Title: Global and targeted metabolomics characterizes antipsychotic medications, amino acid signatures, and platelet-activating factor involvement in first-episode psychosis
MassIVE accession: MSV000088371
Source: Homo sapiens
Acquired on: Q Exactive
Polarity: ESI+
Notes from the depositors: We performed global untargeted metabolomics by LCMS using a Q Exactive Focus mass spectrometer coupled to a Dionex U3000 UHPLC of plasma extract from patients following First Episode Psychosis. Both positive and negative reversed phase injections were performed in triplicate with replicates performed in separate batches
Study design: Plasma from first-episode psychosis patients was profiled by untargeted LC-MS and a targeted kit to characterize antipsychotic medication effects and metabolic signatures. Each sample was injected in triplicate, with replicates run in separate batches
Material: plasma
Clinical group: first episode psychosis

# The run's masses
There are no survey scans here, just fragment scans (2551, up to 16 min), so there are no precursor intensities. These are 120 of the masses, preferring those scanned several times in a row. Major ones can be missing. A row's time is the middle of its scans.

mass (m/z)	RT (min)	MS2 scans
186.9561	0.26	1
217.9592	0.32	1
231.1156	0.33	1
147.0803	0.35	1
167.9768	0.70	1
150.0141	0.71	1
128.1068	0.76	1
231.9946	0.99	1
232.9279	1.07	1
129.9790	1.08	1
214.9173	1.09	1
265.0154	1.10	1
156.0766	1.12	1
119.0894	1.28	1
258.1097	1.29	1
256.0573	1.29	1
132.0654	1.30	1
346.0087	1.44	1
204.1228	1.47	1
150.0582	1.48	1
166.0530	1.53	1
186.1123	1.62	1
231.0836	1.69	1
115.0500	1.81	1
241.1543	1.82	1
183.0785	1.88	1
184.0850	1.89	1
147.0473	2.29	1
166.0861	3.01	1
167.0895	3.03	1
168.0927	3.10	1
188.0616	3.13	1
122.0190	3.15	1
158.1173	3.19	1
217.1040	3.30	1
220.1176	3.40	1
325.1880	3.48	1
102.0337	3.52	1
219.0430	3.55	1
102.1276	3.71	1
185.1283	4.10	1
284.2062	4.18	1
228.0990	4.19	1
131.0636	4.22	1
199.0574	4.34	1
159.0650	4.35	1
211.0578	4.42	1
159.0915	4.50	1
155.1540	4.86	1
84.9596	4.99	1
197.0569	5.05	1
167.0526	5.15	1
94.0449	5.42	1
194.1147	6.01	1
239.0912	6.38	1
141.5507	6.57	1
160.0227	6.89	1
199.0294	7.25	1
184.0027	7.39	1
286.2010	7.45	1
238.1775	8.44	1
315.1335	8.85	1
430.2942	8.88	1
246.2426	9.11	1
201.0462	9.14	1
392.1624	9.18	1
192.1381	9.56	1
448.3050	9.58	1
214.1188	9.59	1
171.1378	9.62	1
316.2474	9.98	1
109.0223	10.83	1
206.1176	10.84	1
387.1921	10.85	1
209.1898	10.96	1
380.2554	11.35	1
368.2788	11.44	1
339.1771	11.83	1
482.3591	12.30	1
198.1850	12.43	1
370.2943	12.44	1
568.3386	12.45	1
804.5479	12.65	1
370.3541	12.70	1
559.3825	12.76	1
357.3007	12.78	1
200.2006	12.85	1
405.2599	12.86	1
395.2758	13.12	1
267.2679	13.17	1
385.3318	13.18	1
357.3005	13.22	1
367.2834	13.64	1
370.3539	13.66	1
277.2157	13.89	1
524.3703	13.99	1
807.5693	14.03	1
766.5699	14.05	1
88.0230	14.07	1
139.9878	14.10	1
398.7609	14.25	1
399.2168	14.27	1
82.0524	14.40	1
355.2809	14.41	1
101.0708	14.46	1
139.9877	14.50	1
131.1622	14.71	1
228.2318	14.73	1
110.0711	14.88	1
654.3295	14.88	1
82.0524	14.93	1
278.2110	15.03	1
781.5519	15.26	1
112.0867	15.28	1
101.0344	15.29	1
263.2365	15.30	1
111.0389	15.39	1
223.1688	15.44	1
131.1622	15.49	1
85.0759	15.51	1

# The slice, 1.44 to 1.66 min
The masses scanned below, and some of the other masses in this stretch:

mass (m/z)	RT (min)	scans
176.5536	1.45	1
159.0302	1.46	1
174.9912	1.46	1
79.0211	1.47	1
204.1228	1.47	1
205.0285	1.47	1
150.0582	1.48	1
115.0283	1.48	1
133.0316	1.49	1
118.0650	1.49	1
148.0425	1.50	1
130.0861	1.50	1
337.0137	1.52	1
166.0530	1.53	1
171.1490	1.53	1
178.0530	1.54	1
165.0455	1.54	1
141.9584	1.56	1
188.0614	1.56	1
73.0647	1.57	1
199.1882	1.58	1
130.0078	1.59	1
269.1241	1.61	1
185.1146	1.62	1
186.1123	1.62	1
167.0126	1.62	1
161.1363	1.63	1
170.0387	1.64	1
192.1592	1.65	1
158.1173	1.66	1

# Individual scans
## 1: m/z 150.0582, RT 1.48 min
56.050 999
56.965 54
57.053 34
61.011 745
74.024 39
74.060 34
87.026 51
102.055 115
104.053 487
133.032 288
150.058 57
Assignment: Neutral formula C5H11NO2S ([M+H]+); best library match Methionine, SMILES C(=O)(O)C(N)CCSC.
Fragment ions:
  150.058 C5H12NO2S+ precursor
  133.032 C5H9O2S+ (loss of NH3)
  104.053 C4H10NS+ (loss of CH2O2)
  102.055 C4H8NO2+ (loss of CH4S)
  87.026 C4H7S+ (loss of CH5NO2)
  74.060 C3H8NO+ (loss of C2H4OS)
  74.024 C2H4NO2+ (loss of C3H8S)
  61.011 C2H5S+ (loss of C3H7NO2)
  56.050 C3H6N+ (loss of C2H6O2S)

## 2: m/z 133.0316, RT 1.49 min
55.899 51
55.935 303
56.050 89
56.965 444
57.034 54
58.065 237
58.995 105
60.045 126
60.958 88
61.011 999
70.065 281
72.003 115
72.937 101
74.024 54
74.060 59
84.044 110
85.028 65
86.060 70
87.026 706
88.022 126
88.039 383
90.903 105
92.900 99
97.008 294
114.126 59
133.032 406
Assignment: Elutes with scan 1, and together they fit one molecule, C5H11NO2S, as [M+H]+ there and [M+H-NH3]+ here. Without that clue: Losses from the precursor: CH2O2 to 87.026. Small ions: 85.028 C4H5O2+, 60.045 C2H6NO+, 57.034 C3H5O+, 56.050 C3H6N+.

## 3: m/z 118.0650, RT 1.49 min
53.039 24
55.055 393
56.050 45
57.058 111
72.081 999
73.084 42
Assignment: The ion is C8H8N+. Much of the strong signal is not assigned to this ion.

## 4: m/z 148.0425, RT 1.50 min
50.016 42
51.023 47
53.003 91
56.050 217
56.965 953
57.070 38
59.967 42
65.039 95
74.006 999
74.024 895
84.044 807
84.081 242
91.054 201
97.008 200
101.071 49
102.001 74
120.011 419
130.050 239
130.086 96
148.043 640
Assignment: Ion formula probably C5H10NO2S+. Confidence 0.90.
Fragment ions:
  148.043 C5H10NO2S+ precursor
  120.011 C3H6NO2S+ (loss of C2H4)
  102.001 C3H4NOS+ (loss of C2H6O)
  84.081 C5H10N+ (loss of O2S)
  84.044 C4H6NO+ (loss of CH4OS)
  74.024 C2H4NO2+ (loss of C3H6S)
  74.006 C2H4NS+ (loss of C3H6O2)
  65.039 C5H5+
  56.050 C3H6N+ (loss of C2H4O2S)
  53.003 C3HO+
  51.023 C4H3+

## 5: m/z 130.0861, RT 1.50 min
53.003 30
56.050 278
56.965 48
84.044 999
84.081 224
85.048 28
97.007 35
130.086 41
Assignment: [M+H]+ of C6H11NO2; best candidate, uncertain: Pipecolic acid, O=C(O)C1CCCCN1. Confidence 0.67.
Fragment ions:
  130.086 C6H12NO2+ precursor
  84.081 C5H10N+ (loss of CH2O2)
  84.044 C4H6NO+ (loss of C2H6O)
  56.050 C3H6N+ (loss of C3H6O2)
Possible structures for C6H11NO2 [M+H]+ (probability):
  Pipecolic acid, O=C(O)C1CCCCN1 0.67
  none of these 0.33

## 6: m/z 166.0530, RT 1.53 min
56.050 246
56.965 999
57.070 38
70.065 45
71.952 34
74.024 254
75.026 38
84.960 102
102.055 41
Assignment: The ion is C5H12NO3S+. Much of the strong signal is not assigned to this ion.

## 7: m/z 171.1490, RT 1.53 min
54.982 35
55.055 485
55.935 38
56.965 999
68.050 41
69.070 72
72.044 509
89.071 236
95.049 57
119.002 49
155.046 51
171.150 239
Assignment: Likely formula C9H18N2O ([M+H]+, ion C9H19N2O+). Confidence 0.72.
Fragment ions:
  171.150 C9H19N2O+ precursor
  89.071 C3H9N2O+ (loss of C6H10)
  72.044 C3H6NO+ (loss of C6H13N)
  69.070 C5H9+
  68.050 C4H6N+
  55.055 C4H7+
Possible structures for C9H18N2O [M+H]+ (probability):
  3-Cyclohexyl-1,1-dimethylurea, CN(C)C(=O)NC1CCCCC1 0.22
  none of these 0.78

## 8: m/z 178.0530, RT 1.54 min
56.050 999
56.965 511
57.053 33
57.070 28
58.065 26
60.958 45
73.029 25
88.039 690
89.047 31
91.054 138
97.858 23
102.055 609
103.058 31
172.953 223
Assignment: The ion is C6H12NO3S+. Confidence 0.94.
Fragment ions:
  102.055 C4H8NO2+ (loss of C2H4OS)
  88.039 C3H6NO2+ (loss of C3H6OS)
  56.050 C3H6N+
Possible structures for C6H12NO3S [M]+ (probability):
  C[S+](C=O)CCC(N)C(=O)O (in silico) 0.16
  none of these 0.84

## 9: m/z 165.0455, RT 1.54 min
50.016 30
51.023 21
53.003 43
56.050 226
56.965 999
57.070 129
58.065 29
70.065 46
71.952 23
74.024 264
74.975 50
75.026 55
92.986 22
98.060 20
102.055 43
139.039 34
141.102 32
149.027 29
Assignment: Small ions: 74.024 C2H4NO2+.

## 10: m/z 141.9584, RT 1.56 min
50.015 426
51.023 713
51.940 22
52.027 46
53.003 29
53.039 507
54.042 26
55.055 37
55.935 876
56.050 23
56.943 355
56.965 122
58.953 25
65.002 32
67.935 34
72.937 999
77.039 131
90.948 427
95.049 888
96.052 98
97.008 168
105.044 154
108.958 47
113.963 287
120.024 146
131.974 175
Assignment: Reads as iron adduct ion (FeC3H4NO2+). Confidence 0.97.

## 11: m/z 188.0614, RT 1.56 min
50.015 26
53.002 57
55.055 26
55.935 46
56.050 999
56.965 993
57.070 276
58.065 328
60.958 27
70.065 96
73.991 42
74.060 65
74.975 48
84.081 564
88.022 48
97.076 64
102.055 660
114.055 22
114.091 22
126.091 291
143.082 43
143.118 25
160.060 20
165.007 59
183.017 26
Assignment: Small ions: 126.091 C7H12NO+, 97.076 C5H9N2+.

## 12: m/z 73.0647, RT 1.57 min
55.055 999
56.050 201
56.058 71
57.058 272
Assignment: Likely formula C4H8O ([M+H]+, ion C4H9O+). Confidence 0.97.
Fragment ions:
  55.055 C4H7+ (loss of H2O)
Possible structures for C4H8O [M+H]+ (probability):
  2-methylpropanal, CC(C)C=O 0.34
  Butanone, CCC(C)=O 0.11
  none of these 0.55

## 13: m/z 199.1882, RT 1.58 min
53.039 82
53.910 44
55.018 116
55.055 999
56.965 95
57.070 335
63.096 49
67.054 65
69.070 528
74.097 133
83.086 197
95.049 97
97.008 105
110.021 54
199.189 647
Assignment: Small ions: 74.097 C4H12N+.

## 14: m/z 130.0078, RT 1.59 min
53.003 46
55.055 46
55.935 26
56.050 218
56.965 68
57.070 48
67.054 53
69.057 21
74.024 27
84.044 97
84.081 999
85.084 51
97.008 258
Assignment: Unknown.

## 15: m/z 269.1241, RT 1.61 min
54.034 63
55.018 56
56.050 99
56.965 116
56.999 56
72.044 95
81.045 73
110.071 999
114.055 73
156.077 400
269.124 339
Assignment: Likely N-Acetyl-L-carnosine, CC(=O)NCCC(=O)NC(Cc1cnc[nH]1)C(=O)O (C11H16N4O4, [M+H]+). Confidence 0.89.
Fragment ions:
  269.124 C11H17N4O4+ precursor
  156.077 C6H10N3O2+
  114.055 C5H8NO2+
  110.071 C5H8N3+ histidine immonium
  81.045 C4H5N2+
  72.044 C3H6NO+
  56.050 C3H6N+
  55.018 C3H3O+
  54.034 C3H4N+
Possible structures for C11H16N4O4 [M+H]+ (probability):
  N-Acetyl-L-carnosine, CC(=O)NCCC(=O)NC(Cc1cnc[nH]1)C(=O)O 0.89
  none of these 0.11

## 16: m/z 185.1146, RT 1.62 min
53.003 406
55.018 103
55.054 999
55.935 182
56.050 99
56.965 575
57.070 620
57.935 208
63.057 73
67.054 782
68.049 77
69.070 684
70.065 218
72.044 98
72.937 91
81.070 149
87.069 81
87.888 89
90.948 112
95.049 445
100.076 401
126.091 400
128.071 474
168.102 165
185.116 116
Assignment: Small ions: 128.071 C6H10NO2+, 57.070 C4H9+.

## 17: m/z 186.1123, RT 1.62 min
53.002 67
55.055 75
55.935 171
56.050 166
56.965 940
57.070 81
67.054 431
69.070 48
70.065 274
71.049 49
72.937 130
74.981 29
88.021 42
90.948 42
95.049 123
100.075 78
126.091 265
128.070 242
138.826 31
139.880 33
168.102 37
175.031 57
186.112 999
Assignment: Likely formula C9H15NO3 ([M+H]+, ion C9H16NO3+). A better scan would help confirm this. Confidence 0.74.
Fragment ions:
  186.112 C9H16NO3+ precursor
  128.070 C6H10NO2+ (loss of C3H6O)
  126.091 C7H12NO+ (loss of C2H4O2)
  100.075 C5H10NO+ (loss of C4H6O2)
  95.049 C6H7O+ (loss of C3H9NO2)
  71.049 C4H7O+
  70.065 C4H8N+
  69.070 C5H9+
  67.054 C5H7+
  57.070 C4H9+
  56.050 C3H6N+
  55.055 C4H7+
  53.002 C3HO+

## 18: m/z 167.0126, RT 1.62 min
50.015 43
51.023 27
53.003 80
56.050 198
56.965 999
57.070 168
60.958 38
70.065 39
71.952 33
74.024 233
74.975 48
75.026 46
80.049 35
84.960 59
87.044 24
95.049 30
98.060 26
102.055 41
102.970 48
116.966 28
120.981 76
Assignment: Reads as calcium adduct ion (CaC5H7N2O2+). Confidence 0.58.

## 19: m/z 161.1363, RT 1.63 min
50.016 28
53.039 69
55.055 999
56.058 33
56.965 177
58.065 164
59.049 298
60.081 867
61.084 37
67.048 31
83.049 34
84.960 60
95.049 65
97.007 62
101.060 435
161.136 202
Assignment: The ion is C8H18NO2+. What was isolated is the M+1 isotope of that ion. Confidence 0.95.

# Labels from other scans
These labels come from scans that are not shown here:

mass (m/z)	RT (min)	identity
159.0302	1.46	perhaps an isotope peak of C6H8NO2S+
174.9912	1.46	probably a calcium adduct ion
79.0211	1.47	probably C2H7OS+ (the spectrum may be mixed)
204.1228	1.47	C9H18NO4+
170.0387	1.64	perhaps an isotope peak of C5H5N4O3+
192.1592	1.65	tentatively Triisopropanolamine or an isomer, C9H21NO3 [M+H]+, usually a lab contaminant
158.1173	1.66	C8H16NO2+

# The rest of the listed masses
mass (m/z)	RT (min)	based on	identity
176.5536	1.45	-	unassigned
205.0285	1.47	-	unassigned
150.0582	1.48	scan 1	putatively Methionine, C5H11NO2S [M+H]+
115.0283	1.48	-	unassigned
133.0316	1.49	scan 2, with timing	probably [M+H-NH3]+ of the molecule that gives 150.0582 (putatively Methionine)
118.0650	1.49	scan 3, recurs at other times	probably C8H8N+ (the spectrum may be mixed) (perhaps background, or a peak's tail)
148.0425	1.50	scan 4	tentatively C5H10NO2S+
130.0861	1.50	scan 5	tentatively Pipecolic acid, C6H11NO2 [M+H]+
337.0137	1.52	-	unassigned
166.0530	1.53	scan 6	probably C5H12NO3S+ (the spectrum may be mixed)
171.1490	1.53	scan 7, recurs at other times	probably C9H18N2O [M+H]+ (perhaps background, or a peak's tail)
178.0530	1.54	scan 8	C6H12NO3S+
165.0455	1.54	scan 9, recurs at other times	unassigned (perhaps background, or a peak's tail)
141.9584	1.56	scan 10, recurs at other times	probably an iron adduct ion (perhaps background, or a peak's tail)
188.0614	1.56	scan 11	unassigned
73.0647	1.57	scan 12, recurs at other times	probably C4H8O [M+H]+ (perhaps background, or a peak's tail)
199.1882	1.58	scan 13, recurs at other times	unassigned (perhaps background, or a peak's tail)
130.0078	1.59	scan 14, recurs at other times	unassigned (perhaps background, or a peak's tail)
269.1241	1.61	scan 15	likely N-Acetyl-L-carnosine, C11H16N4O4 [M+H]+
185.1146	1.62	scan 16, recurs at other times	unassigned (perhaps background, or a peak's tail)
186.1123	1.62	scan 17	probably C9H15NO3 [M+H]+
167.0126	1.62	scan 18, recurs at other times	probably a calcium adduct ion (perhaps background, or a peak's tail)
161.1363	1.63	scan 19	perhaps an isotope peak of C8H18NO2+

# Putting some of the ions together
- At 1.48 min, 2 masses probably come from one molecule, putatively Methionine (C5H11NO2S): 150.0582 [M+H]+ and 133.0316 [M+H-NH3]+.